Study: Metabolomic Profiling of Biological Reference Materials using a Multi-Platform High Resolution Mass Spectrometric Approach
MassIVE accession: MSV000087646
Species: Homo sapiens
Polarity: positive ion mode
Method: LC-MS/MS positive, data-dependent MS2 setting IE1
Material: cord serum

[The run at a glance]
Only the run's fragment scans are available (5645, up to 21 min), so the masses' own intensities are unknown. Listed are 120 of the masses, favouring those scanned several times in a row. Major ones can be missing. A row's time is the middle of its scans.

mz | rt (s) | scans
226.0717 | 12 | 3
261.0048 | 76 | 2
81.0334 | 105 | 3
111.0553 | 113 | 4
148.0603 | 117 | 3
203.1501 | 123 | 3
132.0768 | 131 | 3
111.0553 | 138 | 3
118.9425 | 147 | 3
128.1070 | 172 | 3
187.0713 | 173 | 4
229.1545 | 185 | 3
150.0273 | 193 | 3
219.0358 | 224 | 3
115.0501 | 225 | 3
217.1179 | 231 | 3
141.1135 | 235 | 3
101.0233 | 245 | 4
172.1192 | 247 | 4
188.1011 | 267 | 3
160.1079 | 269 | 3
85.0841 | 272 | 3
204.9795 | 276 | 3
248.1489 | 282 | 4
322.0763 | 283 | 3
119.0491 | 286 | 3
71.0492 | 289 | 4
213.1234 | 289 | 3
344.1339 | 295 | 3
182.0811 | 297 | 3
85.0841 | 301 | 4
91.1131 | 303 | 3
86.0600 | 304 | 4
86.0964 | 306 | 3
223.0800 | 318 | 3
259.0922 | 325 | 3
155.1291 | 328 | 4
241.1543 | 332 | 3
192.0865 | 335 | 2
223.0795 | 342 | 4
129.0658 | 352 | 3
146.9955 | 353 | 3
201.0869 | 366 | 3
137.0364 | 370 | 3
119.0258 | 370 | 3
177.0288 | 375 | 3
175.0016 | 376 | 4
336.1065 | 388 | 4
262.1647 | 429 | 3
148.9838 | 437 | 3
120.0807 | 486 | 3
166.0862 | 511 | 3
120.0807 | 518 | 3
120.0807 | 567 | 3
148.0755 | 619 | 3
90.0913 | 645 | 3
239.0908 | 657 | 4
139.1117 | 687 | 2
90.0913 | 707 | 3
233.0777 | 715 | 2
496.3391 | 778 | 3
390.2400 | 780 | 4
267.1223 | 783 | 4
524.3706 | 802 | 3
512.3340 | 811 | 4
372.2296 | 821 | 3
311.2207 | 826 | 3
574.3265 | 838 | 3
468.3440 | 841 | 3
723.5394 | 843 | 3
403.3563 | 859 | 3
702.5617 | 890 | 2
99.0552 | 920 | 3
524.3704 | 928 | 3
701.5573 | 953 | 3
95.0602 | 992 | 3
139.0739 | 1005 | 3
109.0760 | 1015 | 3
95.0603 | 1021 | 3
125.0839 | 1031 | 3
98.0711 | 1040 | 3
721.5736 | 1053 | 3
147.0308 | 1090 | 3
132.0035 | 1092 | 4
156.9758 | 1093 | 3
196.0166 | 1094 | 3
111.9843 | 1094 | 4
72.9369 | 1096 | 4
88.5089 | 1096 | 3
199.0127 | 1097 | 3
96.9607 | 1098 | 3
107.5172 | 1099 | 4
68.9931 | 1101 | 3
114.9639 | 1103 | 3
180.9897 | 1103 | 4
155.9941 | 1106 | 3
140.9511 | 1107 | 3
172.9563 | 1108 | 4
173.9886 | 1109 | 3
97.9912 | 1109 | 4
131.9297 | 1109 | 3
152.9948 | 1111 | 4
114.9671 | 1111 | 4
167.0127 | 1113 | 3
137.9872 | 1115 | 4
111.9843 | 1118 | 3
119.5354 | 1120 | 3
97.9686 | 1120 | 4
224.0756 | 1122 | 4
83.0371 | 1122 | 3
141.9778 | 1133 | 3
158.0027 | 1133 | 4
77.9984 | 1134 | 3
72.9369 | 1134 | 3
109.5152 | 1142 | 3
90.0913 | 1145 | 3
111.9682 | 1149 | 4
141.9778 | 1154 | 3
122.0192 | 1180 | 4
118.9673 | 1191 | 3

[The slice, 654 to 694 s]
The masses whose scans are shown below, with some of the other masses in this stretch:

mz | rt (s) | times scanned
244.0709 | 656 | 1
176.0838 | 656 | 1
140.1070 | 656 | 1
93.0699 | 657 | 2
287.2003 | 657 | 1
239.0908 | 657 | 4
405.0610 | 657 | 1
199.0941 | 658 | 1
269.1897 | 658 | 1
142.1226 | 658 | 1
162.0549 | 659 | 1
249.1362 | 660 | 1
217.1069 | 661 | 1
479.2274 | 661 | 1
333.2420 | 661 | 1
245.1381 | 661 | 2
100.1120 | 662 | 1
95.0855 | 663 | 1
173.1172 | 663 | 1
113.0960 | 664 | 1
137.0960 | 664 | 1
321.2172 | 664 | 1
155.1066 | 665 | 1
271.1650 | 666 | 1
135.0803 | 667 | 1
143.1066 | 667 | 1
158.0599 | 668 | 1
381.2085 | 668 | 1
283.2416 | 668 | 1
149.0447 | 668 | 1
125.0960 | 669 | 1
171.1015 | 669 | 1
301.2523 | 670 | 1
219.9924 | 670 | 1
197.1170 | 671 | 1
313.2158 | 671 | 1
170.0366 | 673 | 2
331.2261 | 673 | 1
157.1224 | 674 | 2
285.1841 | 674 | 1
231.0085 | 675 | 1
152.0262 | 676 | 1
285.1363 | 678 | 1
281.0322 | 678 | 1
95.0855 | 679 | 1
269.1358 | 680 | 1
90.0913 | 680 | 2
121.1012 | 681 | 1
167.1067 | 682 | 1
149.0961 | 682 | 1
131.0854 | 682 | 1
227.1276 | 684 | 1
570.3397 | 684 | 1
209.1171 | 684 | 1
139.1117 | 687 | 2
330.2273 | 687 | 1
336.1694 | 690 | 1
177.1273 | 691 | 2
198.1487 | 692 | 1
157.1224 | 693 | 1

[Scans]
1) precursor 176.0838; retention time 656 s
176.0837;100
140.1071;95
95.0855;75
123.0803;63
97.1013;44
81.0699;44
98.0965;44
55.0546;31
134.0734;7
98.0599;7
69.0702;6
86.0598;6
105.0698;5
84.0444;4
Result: Ion formula C8H15ClNO+; adduct and structure open. (p = 0.94).
Peak assignments: 176.0837 C8H15ClNO+ (precursor); 140.1071 C8H14NO+ loss of HCl; 134.0734 C6H13ClN+ loss of C2H2O; 98.0965 C6H12N+ loss of C2H3ClO; 98.0599 C5H8NO+ loss of C3H7Cl; 97.1013 C7H13+ loss of CH2ClNO; 95.0855 C7H11+ loss of CH4ClNO; 86.0598 C4H8NO+ loss of C4H7Cl; 84.0444 C4H6NO+ loss of C4H9Cl; 81.0699 C6H9+ loss of C2H6ClNO; 69.0702 C5H9+ loss of C3H6ClNO; 55.0546 C4H7+ loss of C4H8ClNO

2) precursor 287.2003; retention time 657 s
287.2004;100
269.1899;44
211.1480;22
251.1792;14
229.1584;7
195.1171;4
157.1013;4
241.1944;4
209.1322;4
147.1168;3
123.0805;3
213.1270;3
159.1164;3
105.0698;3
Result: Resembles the [M+H]+ spectrum of androstanedione (CC12CCC3C(CCC4CC(=O)CCC43C)C1CCC2=O, m/z 289.2162); the precursor differs by -H2. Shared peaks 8, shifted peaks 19. Formula C19H26O2, [M+H]+. Most simply two fewer hydrogens (one more ring or double bond), position undetermined. Treat the relationship as a lead only.
Peak assignments: 287.2004 C19H27O2+ (precursor); 269.1899 C19H25O+ loss of H2O; 251.1792 C19H23+ loss of 2 H2O; 241.1944 C18H25+ loss of CH2O2; 229.1584 C16H21O+ loss of C3H6O; 213.1270 C15H17O+ loss of C4H10O; 211.1480 C16H19+ loss of C3H8O2; 209.1322 C16H17+; 159.1164 C12H15+ loss of C7H12O2; 157.1013 C12H13+ loss of C7H14O2; 147.1168 C11H15+ loss of C8H12O2; 123.0805 C8H11O+ loss of C11H16O; 105.0698 C8H9+ loss of C11H18O2

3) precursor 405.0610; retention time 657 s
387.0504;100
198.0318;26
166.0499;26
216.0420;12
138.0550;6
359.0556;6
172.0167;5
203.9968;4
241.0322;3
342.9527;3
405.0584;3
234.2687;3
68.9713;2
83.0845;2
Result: Precursor loses H2O to 387.0504. Low-mass fragments fit 138.0550 C7H8NO2+. Formula: undetermined. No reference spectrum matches.

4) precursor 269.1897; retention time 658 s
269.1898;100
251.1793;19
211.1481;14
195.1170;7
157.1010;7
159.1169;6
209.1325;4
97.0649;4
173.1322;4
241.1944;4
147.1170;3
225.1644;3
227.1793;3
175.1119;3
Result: Comes out with scan 2, and the two masses fit one molecule, C19H26O2, as [M+H]+ there and [M+H-H2O]+ here. That would make the ion C19H25O+.
Peak assignments: 269.1898 C19H25O+ (precursor); 251.1793 C19H23+ loss of H2O; 241.1944 C18H25+ loss of CO; 227.1793 C17H23+ loss of C2H2O; 225.1644 C17H21+ loss of C2H4O; 211.1481 C16H19+ loss of C3H6O; 209.1325 C16H17+ loss of C3H8O; 195.1170 C15H15+ loss of C4H10O; 175.1119 C12H15O+ loss of C7H10; 173.1322 C13H17+ loss of C6H8O; 159.1169 C12H15+ loss of C7H10O; 157.1010 C12H13+ loss of C7H12O; 147.1170 C11H15+ loss of C8H10O; 97.0649 C6H9O+ loss of C13H16

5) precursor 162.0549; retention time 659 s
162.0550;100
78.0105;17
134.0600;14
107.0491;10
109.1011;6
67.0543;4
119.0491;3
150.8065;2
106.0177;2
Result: Tentative composition C9H8NO2+. (p = 0.87).
Peak assignments: 162.0550 C9H8NO2+ (precursor); 134.0600 C8H8NO+ loss of CO; 119.0491 C8H7O+ loss of HNCO; 107.0491 C7H7O+ loss of C2HNO

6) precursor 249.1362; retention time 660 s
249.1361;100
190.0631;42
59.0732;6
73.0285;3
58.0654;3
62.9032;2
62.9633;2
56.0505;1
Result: Precursor loses C3H9N to 190.0631. Low-mass fragments fit 73.0285 C3H5O2+, 58.0654 C3H8N+. Formula: undetermined. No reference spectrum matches.

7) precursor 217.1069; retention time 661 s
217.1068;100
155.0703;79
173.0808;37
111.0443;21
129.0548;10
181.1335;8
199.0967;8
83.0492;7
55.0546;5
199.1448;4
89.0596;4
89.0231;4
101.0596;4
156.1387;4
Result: Ion formula C10H17O5+; adduct and structure open. (p = 0.99).
Peak assignments: 217.1068 C10H17O5+ (precursor); 199.0967 C10H15O4+ loss of H2O; 173.0808 C8H13O4+ loss of C2H4O; 155.0703 C8H11O3+ loss of C2H6O2; 129.0548 C6H9O3+ loss of C4H8O2; 111.0443 C6H7O2+ loss of C4H10O3; 101.0596 C5H9O2+ loss of C5H8O3; 89.0596 C4H9O2+ loss of C6H8O3; 89.0231 C3H5O3+ loss of C7H12O2; 83.0492 C5H7O+ loss of C5H10O4; 55.0546 C4H7+ loss of C6H10O5

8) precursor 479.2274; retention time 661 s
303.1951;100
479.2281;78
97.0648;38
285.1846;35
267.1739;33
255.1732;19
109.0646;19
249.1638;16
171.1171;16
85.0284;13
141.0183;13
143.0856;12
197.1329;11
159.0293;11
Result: Likely formula C25H34O9 ([M+H]+, ion C25H35O9+). (p = 0.91).
Peak assignments: 479.2281 C25H35O9+ (precursor); 303.1951 C19H27O3+ loss of C6H8O6; 285.1846 C19H25O2+ loss of C6H10O7; 267.1739 C19H23O+; 255.1732 C18H23O+; 249.1638 C19H21+; 197.1329 C15H17+; 171.1171 C13H15+; 159.0293 C6H7O5+; 143.0856 C11H11+; 141.0183 C6H5O4+; 109.0646 C7H9O+; 97.0648 C6H9O+; 85.0284 C4H5O2+
Candidates for C25H34O9 [M+H]+, with the chance of each: 4-Hadg, CC12CCC3C(CCC4=C(OC5OC(C(=O)O)C(O)C(O)C5O)C(=O)CCC43C)C1CCC2=O 0.07; CC12CCC(=O)C=C1CCC1C2CCC2(C)C(OC3OC(C(=O)O)C(O)C(O)C3O)C(=O)CC12 (in silico) 0.03; not listed 0.90

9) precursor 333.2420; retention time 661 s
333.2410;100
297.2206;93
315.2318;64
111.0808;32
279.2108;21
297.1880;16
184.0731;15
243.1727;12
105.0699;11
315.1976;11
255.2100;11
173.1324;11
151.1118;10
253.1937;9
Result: Ion formula C21H33O3+; adduct and structure open. (p = 1.00). Class: Steroids and steroid derivatives.
Peak assignments: 333.2410 C21H33O3+ (precursor); 315.2318 C21H31O2+ loss of H2O; 297.2206 C21H29O+ loss of 2 H2O; 279.2108 C21H27+ loss of 3 H2O; 255.2100 C19H27+ loss of C2H6O3; 173.1324 C13H17+ loss of C8H16O3; 151.1118 C10H15O+ loss of C11H18O2; 111.0808 C7H11O+; 105.0699 C8H9+

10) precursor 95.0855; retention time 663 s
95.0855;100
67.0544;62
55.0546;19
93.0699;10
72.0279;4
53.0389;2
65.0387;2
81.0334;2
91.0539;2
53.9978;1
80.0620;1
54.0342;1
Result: Ion formula C7H11+; adduct and structure open. (p = 1.00).
Peak assignments: 95.0855 C7H11+ (precursor); 67.0544 C5H7+ loss of C2H4; 55.0546 C4H7+ loss of C3H4

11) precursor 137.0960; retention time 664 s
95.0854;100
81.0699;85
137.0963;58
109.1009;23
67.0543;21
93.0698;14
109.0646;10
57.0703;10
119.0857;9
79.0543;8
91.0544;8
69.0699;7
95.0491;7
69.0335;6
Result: Ion formula C9H13O+; adduct and structure open. (p = 1.00).
Peak assignments: 137.0963 C9H13O+ (precursor); 119.0857 C9H11+ loss of H2O; 109.1009 C8H13+ loss of CO; 109.0646 C7H9O+ loss of C2H4; 95.0854 C7H11+ loss of C2H2O; 95.0491 C6H7O+ loss of C3H6; 93.0698 C7H9+ loss of C2H4O; 91.0544 C7H7+ loss of C2H6O; 81.0699 C6H9+ loss of C3H4O; 79.0543 C6H7+ loss of C3H6O; 69.0699 C5H9+ loss of C4H4O; 69.0335 C4H5O+ loss of C5H8; 67.0543 C5H7+ loss of C4H6O; 57.0703 C4H9+ loss of C5H4O
Candidates for C9H12O [M+H]+, with the chance of each: 4-Ethyl-2-methylphenol, CCc1ccc(O)c(C)c1 0.05; 2-Ethyl-6-methylphenol, CCc1cccc(C)c1O 0.04; Cc1ccc(C(C)O)cc1 0.04; 2-Ethyl-4-methylphenol, CCc1cc(C)ccc1O 0.03; not listed 0.84

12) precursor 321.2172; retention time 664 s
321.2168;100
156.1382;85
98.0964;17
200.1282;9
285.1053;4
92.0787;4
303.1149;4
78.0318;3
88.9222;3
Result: Likely formula C18H28N2O3 ([M+H]+, ion C18H29N2O3+). (p = 0.91).
Peak assignments: 321.2168 C18H29N2O3+ (precursor); 200.1282 C10H18NO3+ loss of C8H11N; 156.1382 C9H18NO+ loss of C9H11NO2; 98.0964 C6H12N+

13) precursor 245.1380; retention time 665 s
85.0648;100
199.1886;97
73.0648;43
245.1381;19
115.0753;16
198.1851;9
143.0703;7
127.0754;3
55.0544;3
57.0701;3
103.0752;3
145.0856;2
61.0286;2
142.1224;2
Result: Ion formula C12H21O5+; adduct and structure open. (p = 0.98).
Peak assignments: 245.1381 C12H21O5+ (precursor); 143.0703 C7H11O3+ loss of C5H10O2; 115.0753 C6H11O2+ loss of C6H10O3; 85.0648 C5H9O+ loss of C7H12O4; 73.0648 C4H9O+ loss of C8H12O4

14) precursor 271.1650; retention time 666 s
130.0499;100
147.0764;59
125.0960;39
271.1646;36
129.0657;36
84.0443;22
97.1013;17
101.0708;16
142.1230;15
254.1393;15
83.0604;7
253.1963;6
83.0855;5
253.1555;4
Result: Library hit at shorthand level: FA 8:1 amide of glutamine | C13H22N2O4 | [M+H]+.
Peak assignments: 271.1646 C13H23N2O4+ (precursor); 254.1393 C13H20NO4+ loss of NH3; 253.1555 C13H21N2O3+ loss of H2O; 147.0764 C5H11N2O3+ loss of C8H12O; 142.1230 C8H16NO+ loss of C5H7NO3; 130.0499 C5H8NO3+ loss of C8H15NO; 129.0657 C5H9N2O2+ loss of C8H14O2; 125.0960 C8H13O+ loss of C5H10N2O3; 101.0708 C4H9N2O+ loss of C9H14O3; 97.1013 C7H13+ loss of C6H10N2O4; 84.0443 C4H6NO+ loss of C9H17NO3; 83.0855 C6H11+ loss of C7H12N2O4; 83.0604 C4H7N2+ loss of C9H16O4

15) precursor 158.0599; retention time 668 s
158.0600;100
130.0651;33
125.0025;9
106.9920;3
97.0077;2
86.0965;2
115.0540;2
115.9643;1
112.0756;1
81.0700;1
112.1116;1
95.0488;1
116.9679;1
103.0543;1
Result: Ion formula C10H8NO+; adduct and structure open. (p = 0.98).
Peak assignments: 158.0600 C10H8NO+ (precursor); 130.0651 C9H8N+ loss of CO; 115.0540 C9H7+ loss of HNCO

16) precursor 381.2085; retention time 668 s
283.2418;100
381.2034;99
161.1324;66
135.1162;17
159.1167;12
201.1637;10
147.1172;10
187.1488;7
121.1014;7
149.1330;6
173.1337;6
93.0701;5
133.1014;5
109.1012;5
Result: Candidate ion formulas, none certain: C21H33O4S+, score 0.76. If C21H33O4S+: assigned ions: 283.2418 C21H31+, 201.1637 C15H21+, 187.1488 C14H19+, 161.1324 C12H17+, 159.1167 C12H15+, 149.1330 C11H17+, 147.1172 C11H15+, 135.1162 C10H15+, 133.1014 C10H13+, 121.1014 C9H13+, 109.1012 C8H13+, 93.0701 C7H9+. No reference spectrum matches.

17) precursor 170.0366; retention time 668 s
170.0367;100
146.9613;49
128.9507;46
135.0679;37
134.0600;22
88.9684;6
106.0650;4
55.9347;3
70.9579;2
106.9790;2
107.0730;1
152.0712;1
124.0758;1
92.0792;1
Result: Tentative composition C8H9ClNO+. Another ion of the same compound would help confirm this.

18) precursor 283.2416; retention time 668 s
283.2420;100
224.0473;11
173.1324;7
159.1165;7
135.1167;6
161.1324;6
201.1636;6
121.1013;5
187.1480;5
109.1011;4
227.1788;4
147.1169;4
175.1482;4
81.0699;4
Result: Ion formula C21H31+; adduct and structure open. (p = 0.95).
Peak assignments: 283.2420 C21H31+ (precursor); 227.1788 C17H23+ loss of C4H8; 201.1636 C15H21+ loss of C6H10; 187.1480 C14H19+ loss of C7H12; 175.1482 C13H19+ loss of C8H12; 173.1324 C13H17+ loss of C8H14; 161.1324 C12H17+ loss of C9H14; 159.1165 C12H15+ loss of C9H16; 147.1169 C11H15+ loss of C10H16; 135.1167 C10H15+ loss of C11H16; 121.1013 C9H13+ loss of C12H18; 109.1011 C8H13+ loss of C13H18; 81.0699 C6H9+
Candidates for C21H34O2 [M+H-2H2O]+, with the chance of each: C=CC1CCC2C3C(O)CC4CC(O)CCC4(C)C3CCC12C 0.08; C=CC1CCC2C3CCC4CC(O)CCC4(C)C3CC(O)C12C 0.08; not listed 0.84

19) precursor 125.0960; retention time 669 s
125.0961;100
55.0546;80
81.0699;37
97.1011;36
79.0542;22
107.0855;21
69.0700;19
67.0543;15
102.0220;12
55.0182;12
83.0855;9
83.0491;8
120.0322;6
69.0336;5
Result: Ion formula C8H13O+; adduct and structure open. May be an in-source fragment. (p = 1.00).
Peak assignments: 125.0961 C8H13O+ (precursor); 107.0855 C8H11+ loss of H2O; 97.1011 C7H13+ loss of CO; 83.0855 C6H11+ loss of C2H2O; 83.0491 C5H7O+ loss of C3H6; 81.0699 C6H9+ loss of C2H4O; 79.0542 C6H7+ loss of C2H6O; 69.0700 C5H9+ loss of C3H4O; 69.0336 C4H5O+ loss of C4H8; 67.0543 C5H7+ loss of C3H6O; 55.0546 C4H7+ loss of C4H6O; 55.0182 C3H3O+ loss of C5H10

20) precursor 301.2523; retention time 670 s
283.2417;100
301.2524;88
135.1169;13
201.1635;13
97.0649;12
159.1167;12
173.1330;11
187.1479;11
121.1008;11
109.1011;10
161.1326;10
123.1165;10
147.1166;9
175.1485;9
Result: Ion formula C21H33O+; adduct and structure open. (p = 0.99). Class: Steroids and steroid derivatives.
Peak assignments: 301.2524 C21H33O+ (precursor); 283.2417 C21H31+ loss of H2O; 201.1635 C15H21+ loss of C6H12O; 187.1479 C14H19+ loss of C7H14O; 175.1485 C13H19+ loss of C8H14O; 173.1330 C13H17+ loss of C8H16O; 161.1326 C12H17+ loss of C9H16O; 159.1167 C12H15+ loss of C9H18O; 147.1166 C11H15+ loss of C10H18O; 135.1169 C10H15+ loss of C11H18O; 123.1165 C9H15+ loss of C12H18O; 121.1008 C9H13+ loss of C12H20O; 109.1011 C8H13+ loss of C13H20O; 97.0649 C6H9O+
Candidates, with the chance of each: CC12CCC3C(CCC4CC5(CC5)CCC43C)C1CCC2=O as [M+H]+ 0.07; CC1CC2=CCC3C4CCC(=O)C4(C)CCC3C2(C)CC1C as [M+H]+ 0.06; CC=C1CCC2(C)C(CCC3C4CCC(=O)C4(C)CCC32)C1 as [M+H]+ (in silico) 0.06; 3alpha-hydroxy-5alpha-pregnan-20-one, CC(=O)C1CCC2C3CCC4CC(O)CCC4(C)C3CCC12C as [M+H-H2O]+ 0.06; CCC1CCCC2(C)C1=CCC1C3CCC(=O)C3(C)CCC12 as [M+H]+ 0.05; not listed 0.70

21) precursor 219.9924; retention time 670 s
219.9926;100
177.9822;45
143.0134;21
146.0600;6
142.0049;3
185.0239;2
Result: Likely formula C8H7Cl2NO2 ([M+H]+, ion C8H8Cl2NO2+). (p = 1.00).
Peak assignments: 219.9926 C8H8Cl2NO2+ (precursor); 177.9822 C6H6Cl2NO+ loss of C2H2O; 143.0134 C6H6ClNO+•; 142.0049 C6H5ClNO+ loss of C2H3ClO
Candidates for C8H7Cl2NO2 [M+H]+, with the chance of each: N-(3,5-dichloro-4-hydroxyphenyl)acetamide, CC(=O)Nc1cc(Cl)c(O)c(Cl)c1 0.46; N-(2,5-dichloro-4-hydroxyphenyl)acetamide, CC(=O)Nc1cc(Cl)c(O)cc1Cl 0.03; not listed 0.51

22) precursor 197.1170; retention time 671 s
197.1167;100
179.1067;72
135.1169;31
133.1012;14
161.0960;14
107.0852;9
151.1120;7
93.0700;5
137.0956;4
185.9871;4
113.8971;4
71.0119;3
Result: [M+H]+ of Loliolide (C11H16O3); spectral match. C12=CC(=O)OC1(C)CC(O)CC2(C)C.
Peak assignments: 197.1167 C11H17O3+ (precursor); 179.1067 C11H15O2+ loss of H2O; 161.0960 C11H13O+ loss of 2 H2O; 151.1120 C10H15O+ loss of CH2O2; 137.0956 C9H13O+ loss of C2H4O2; 135.1169 C10H15+ loss of CH2O3; 133.1012 C10H13+ loss of CH2O2 + H2O; 107.0852 C8H11+ loss of C3H6O3; 93.0700 C7H9+ loss of C4H8O3

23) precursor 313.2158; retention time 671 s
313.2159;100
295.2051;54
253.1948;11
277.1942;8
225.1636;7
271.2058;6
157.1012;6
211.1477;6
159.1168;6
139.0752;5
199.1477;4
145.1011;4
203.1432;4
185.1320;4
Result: Ion formula C21H29O2+; adduct and structure open. (p = 1.00).
Peak assignments: 313.2159 C21H29O2+ (precursor); 295.2051 C21H27O+ loss of H2O; 277.1942 C21H25+ loss of 2 H2O; 271.2058 C19H27O+ loss of C2H2O; 253.1948 C19H25+ loss of C2H4O2; 225.1636 C17H21+ loss of C4H8O2; 211.1477 C16H19+ loss of C5H10O2; 203.1432 C14H19O+ loss of C7H10O; 199.1477 C15H19+ loss of C6H10O2; 185.1320 C14H17+ loss of C7H12O2; 159.1168 C12H15+ loss of C9H14O2; 157.1012 C12H13+ loss of C9H16O2; 145.1011 C11H13+ loss of C10H16O2; 139.0752 C8H11O2+ loss of C13H18

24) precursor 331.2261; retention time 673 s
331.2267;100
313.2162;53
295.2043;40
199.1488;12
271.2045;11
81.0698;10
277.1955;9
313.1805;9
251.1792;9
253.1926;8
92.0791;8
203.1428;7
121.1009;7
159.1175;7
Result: Ion formula C21H31O3+; adduct and structure open. (p = 1.00). Class: Steroids and steroid derivatives.
Peak assignments: 331.2267 C21H31O3+ (precursor); 313.2162 C21H29O2+ loss of H2O; 277.1955 C21H25+ loss of 3 H2O; 271.2045 C19H27O+ loss of C2H4O2; 251.1792 C19H23+; 203.1428 C14H19O+ loss of C7H12O2; 199.1488 C15H19+ loss of C6H12O3; 159.1175 C12H15+ loss of C9H16O3; 121.1009 C9H13+; 81.0698 C6H9+
Candidates for C21H30O3 [M+H]+, with the chance of each: 16,17-Epoxypregnenolone, CC(=O)C12OC1CC1C3CC=C4CC(O)CCC4(C)C3CCC12C 0.10; CC(=O)C1CCC2C3CC(=O)C4CC(=O)CCC4(C)C3CCC12C 0.08; CC(=O)C12CC3C4CC=C5CC(O)CCC5(C)C4CCC3(C)C1O2 0.08; tupipregnenolone, CC(=O)C1=CCC2C3CC=C4CC(O)CC(O)C4(C)C3CCC12C 0.06; not listed 0.68

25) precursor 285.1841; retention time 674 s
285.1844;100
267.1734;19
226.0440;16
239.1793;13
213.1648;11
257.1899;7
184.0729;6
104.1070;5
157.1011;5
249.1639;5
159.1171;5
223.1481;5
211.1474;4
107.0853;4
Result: Precursor loses H2O to 267.1734, CO to 257.1899, 2 H2O to 249.1639, CH2O2 to 239.1793. Low-mass fragments fit 159.1171 C12H15+, 157.1011 C12H13+, 107.0853 C8H11+, 104.1070 C5H14NO+. Formula: undetermined. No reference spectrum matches.

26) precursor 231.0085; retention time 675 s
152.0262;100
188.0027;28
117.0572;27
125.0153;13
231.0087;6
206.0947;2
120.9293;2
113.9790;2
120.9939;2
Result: Likely formula C9H8Cl2N2O ([M+H]+, ion C9H9Cl2N2O+). (p = 0.82).
Peak assignments: 231.0087 C9H9Cl2N2O+ (precursor); 188.0027 C8H8Cl2N+ loss of HNCO; 152.0262 C8H7ClN+ loss of CH2ClNO; 125.0153 C7H6Cl+ loss of C2H3ClN2O; 117.0572 C8H7N+•

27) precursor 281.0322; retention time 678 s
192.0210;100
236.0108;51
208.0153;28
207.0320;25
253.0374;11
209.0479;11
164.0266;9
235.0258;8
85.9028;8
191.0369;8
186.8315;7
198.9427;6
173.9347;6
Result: Ion formula C12H10ClN2O4+; adduct and structure open. (p = 1.00).
Peak assignments: 253.0374 C11H10ClN2O3+ loss of CO; 236.0108 C11H7ClNO3+ loss of CH3NO; 209.0479 C10H10ClN2O+ loss of C2O3; 208.0153 C10H7ClNO2+ loss of C2H3NO2; 207.0320 C10H8ClN2O+ loss of C2H2O3; 192.0210 C10H7ClNO+ loss of C2H3NO3; 191.0369 C10H8ClN2+ loss of C2H2O4; 164.0266 C9H7ClN+ loss of C3H3NO4
Candidates for C12H9ClN2O4 [M+H]+, with the chance of each: O=C1NC2(C(=O)O)CCC(=O)N2c2ccc(Cl)cc21 0.10; not listed 0.90

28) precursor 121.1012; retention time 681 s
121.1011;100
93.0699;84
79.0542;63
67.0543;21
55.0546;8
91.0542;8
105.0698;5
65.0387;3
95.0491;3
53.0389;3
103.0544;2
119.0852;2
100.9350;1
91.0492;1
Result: Ion formula C9H13+; adduct and structure open. (p = 1.00).
Peak assignments: 121.1011 C9H13+ (precursor); 105.0698 C8H9+ loss of CH4; 93.0699 C7H9+ loss of C2H4; 91.0542 C7H7+ loss of C2H6; 79.0542 C6H7+ loss of C3H6; 67.0543 C5H7+ loss of C4H6; 55.0546 C4H7+ loss of C5H6

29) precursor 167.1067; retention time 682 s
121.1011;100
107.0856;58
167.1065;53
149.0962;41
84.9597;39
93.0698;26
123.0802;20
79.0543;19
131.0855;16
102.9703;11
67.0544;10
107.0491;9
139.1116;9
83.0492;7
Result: Ion formula C10H15O2+; adduct and structure open. (p = 1.00).
Peak assignments: 167.1065 C10H15O2+ (precursor); 149.0962 C10H13O+ loss of H2O; 139.1116 C9H15O+ loss of CO; 131.0855 C10H11+ loss of 2 H2O; 123.0802 C8H11O+ loss of C2H4O; 121.1011 C9H13+ loss of CH2O2; 107.0856 C8H11+ loss of C2H4O2; 107.0491 C7H7O+ loss of C3H8O; 93.0698 C7H9+ loss of C3H6O2; 83.0492 C5H7O+ loss of C5H8O; 79.0543 C6H7+ loss of C4H8O2; 67.0544 C5H7+ loss of C5H8O2

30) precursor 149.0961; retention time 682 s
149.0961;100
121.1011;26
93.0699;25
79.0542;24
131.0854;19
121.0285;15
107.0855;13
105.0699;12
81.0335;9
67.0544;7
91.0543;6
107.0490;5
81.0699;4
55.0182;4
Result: Ion formula C10H13O+; adduct and structure open. (p = 1.00).
Peak assignments: 149.0961 C10H13O+ (precursor); 131.0854 C10H11+ loss of H2O; 121.1011 C9H13+ loss of CO; 107.0855 C8H11+ loss of C2H2O; 107.0490 C7H7O+ loss of C3H6; 105.0699 C8H9+ loss of C2H4O; 93.0699 C7H9+ loss of C3H4O; 91.0543 C7H7+ loss of C3H6O; 81.0699 C6H9+ loss of C4H4O; 81.0335 C5H5O+ loss of C5H8; 79.0542 C6H7+ loss of C4H6O; 67.0544 C5H7+ loss of C5H6O; 55.0182 C3H3O+ loss of C7H10

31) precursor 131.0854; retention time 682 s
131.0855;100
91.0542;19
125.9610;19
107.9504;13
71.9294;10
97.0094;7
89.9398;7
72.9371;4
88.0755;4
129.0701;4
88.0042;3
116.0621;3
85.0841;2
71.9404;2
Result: Ion formula C10H11+; adduct and structure open. This scan alone may not settle the call.

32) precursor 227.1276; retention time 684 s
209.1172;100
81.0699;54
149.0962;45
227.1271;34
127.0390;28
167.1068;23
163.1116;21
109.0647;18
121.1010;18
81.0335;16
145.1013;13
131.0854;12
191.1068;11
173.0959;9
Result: Likely formula C12H18O4 ([M+H]+, ion C12H19O4+). (p = 0.84).
Peak assignments: 227.1271 C12H19O4+ (precursor); 209.1172 C12H17O3+ loss of H2O; 191.1068 C12H15O2+ loss of 2 H2O; 173.0959 C12H13O+ loss of 3 H2O; 167.1068 C10H15O2+ loss of C2H4O2; 163.1116 C11H15O+ loss of CH2O2 + H2O; 149.0962 C10H13O+ loss of C2H6O3; 145.1013 C11H13+; 131.0854 C10H11+; 127.0390 C6H7O3+ loss of C6H12O; 121.1010 C9H13+ loss of C3H6O4; 109.0647 C7H9O+ loss of C5H10O3; 81.0699 C6H9+ loss of C6H10O4; 81.0335 C5H5O+ loss of C7H14O3

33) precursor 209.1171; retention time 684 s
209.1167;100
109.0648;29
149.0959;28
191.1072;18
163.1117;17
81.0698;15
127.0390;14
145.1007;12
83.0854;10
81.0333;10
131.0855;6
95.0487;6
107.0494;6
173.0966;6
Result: Appears at about the same time as scan 32, and the two masses fit one molecule, C12H18O4, as [M+H]+ there and [M+H-H2O]+ here. That would make the ion C12H17O3+.
Peak assignments: 209.1167 C12H17O3+ (precursor); 191.1072 C12H15O2+ loss of H2O; 173.0966 C12H13O+ loss of 2 H2O; 163.1117 C11H15O+ loss of CH2O2; 149.0959 C10H13O+ loss of C2H4O2; 145.1007 C11H13+ loss of CH2O2 + H2O; 131.0855 C10H11+ loss of C2H6O3; 127.0390 C6H7O3+ loss of C6H10; 109.0648 C7H9O+ loss of C5H8O2; 107.0494 C7H7O+ loss of C5H10O2; 95.0487 C6H7O+ loss of C6H10O2; 83.0854 C6H11+ loss of C6H6O3; 81.0698 C6H9+ loss of C6H8O3; 81.0333 C5H5O+ loss of C7H12O2

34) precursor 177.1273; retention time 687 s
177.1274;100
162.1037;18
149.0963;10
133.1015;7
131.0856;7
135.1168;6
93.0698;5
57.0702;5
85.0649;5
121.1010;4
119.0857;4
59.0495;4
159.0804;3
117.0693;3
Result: Ion formula C12H17O+; adduct and structure open. (p = 1.00).
Peak assignments: 177.1274 C12H17O+ (precursor); 162.1037 C11H14O+•; 149.0963 C10H13O+ loss of C2H4; 135.1168 C10H15+ loss of C2H2O; 133.1015 C10H13+ loss of C2H4O; 131.0856 C10H11+ loss of C2H6O; 121.1010 C9H13+ loss of C3H4O; 119.0857 C9H11+ loss of C3H6O; 117.0693 C9H9+ loss of C3H8O; 93.0698 C7H9+ loss of C5H8O; 85.0649 C5H9O+ loss of C7H8; 59.0495 C3H7O+ loss of C9H10; 57.0702 C4H9+ loss of C8H8O

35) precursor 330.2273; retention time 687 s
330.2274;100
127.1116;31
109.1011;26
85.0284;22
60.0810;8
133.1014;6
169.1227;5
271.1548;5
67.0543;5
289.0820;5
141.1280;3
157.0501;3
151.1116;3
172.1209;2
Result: Fragments are those of a acylcarnitine. Mass fits CAR 10:1;O, C17H31NO5, as [M+H]+.
Peak assignments: 330.2274 C17H32NO5+ (precursor); 271.1548 C14H23O5+ loss of C3H9N; 169.1227 C10H17O2+ loss of C7H15NO3; 157.0501 C7H9O4+ loss of C10H23NO; 151.1116 C10H15O+ loss of C7H17NO4; 141.1280 C9H17O+ loss of C8H15NO4; 133.1014 C10H13+; 127.1116 C8H15O+; 109.1011 C8H13+; 85.0284 C4H5O2+; 67.0543 C5H7+; 60.0810 C3H10N+

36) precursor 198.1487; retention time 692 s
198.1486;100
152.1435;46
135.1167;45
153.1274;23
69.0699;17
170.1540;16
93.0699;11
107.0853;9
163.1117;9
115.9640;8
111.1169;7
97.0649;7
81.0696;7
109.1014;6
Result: Ion formula C11H20NO2+; adduct and structure open. (p = 1.00).
Peak assignments: 198.1486 C11H20NO2+ (precursor); 170.1540 C10H20NO+ loss of CO; 163.1117 C11H15O+ loss of H2O + NH3; 153.1274 C10H17O+ loss of CH3NO; 152.1435 C10H18N+ loss of CH2O2; 135.1167 C10H15+ loss of CH5NO2; 111.1169 C8H15+ loss of C3H5NO2; 109.1014 C8H13+ loss of C3H7NO2; 107.0853 C8H11+ loss of C3H9NO2; 97.0649 C6H9O+ loss of C5H11NO; 93.0699 C7H9+ loss of C4H11NO2; 81.0696 C6H9+ loss of C5H11NO2; 69.0699 C5H9+ loss of C6H11NO2
Candidates for C11H19NO2 [M+H]+, with the chance of each: azacyclododecane-2,12-dione, O=C1CCCCCCCCCC(=O)N1 0.11; not listed 0.89

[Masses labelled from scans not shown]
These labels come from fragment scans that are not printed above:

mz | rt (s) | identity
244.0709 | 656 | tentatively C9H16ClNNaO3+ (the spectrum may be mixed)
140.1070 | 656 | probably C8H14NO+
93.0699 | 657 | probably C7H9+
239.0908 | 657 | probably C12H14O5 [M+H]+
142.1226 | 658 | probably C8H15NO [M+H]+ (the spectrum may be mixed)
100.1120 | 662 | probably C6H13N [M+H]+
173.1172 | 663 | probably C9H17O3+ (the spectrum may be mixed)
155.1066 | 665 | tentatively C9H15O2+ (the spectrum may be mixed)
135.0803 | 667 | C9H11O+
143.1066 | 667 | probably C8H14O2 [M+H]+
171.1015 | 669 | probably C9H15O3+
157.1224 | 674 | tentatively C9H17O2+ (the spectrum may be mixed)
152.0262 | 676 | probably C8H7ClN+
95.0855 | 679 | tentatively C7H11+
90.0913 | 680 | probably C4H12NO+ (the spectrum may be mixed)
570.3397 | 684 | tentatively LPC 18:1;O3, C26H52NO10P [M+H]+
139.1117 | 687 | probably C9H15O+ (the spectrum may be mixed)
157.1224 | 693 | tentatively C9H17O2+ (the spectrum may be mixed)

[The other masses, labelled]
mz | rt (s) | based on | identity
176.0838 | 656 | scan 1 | C8H15ClNO+
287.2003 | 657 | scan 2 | probably C19H26O2 [M+H]+
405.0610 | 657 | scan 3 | unknown
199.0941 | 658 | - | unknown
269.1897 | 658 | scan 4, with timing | probably [M+H-H2O]+ of the molecule that gives 287.2003 (C19H26O2)
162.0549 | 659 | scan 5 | tentatively C9H8NO2+
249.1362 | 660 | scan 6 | unknown
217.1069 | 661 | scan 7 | C10H17O5+
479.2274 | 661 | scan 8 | probably C25H34O9 [M+H]+
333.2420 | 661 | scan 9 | C21H33O3+
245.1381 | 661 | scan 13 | C12H21O5+
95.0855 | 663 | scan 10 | C7H11+
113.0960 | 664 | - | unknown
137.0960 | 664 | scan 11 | C9H13O+
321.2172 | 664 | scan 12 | probably C18H28N2O3 [M+H]+
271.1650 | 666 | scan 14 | putatively FA 8:1 amide of glutamine, C13H22N2O4 [M+H]+
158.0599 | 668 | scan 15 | C10H8NO+
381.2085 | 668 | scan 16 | unknown
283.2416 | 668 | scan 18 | C21H31+
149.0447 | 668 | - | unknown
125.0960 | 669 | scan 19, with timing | probably [M+H-H2O]+ of the molecule that gives 143.1066 (C8H14O2)
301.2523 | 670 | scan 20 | C21H33O+
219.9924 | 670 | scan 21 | probably C8H7Cl2NO2 [M+H]+
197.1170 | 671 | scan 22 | putatively Loliolide, C11H16O3 [M+H]+
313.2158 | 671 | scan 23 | C21H29O2+
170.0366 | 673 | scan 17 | tentatively C8H9ClNO+
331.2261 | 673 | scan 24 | C21H31O3+
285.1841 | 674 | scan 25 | unknown
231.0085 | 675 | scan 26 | probably C9H8Cl2N2O [M+H]+
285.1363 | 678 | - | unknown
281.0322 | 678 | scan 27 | C12H10ClN2O4+
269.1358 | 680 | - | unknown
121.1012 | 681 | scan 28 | C9H13+
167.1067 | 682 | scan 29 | C10H15O2+
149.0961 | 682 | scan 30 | C10H13O+
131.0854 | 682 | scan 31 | probably C10H11+
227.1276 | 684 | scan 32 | probably C12H18O4 [M+H]+
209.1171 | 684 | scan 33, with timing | probably [M+H-H2O]+ of the molecule that gives 227.1276 (C12H18O4)
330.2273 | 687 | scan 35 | CAR 10:1;O, C17H31NO5 [M+H]+
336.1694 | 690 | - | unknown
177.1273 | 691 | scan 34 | C12H17O+
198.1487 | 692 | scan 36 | C11H20NO2+

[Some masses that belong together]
- At 657 s, 2 masses probably come from one molecule, C19H26O2: 287.2003 [M+H]+ and 269.1897 [M+H-H2O]+.
- At 667 s, 2 masses probably come from one molecule, C8H14O2: 143.1066 [M+H]+ and 125.0960 [M+H-H2O]+.
- At 684 s, 2 masses probably come from one molecule, C12H18O4: 227.1276 [M+H]+ and 209.1171 [M+H-H2O]+.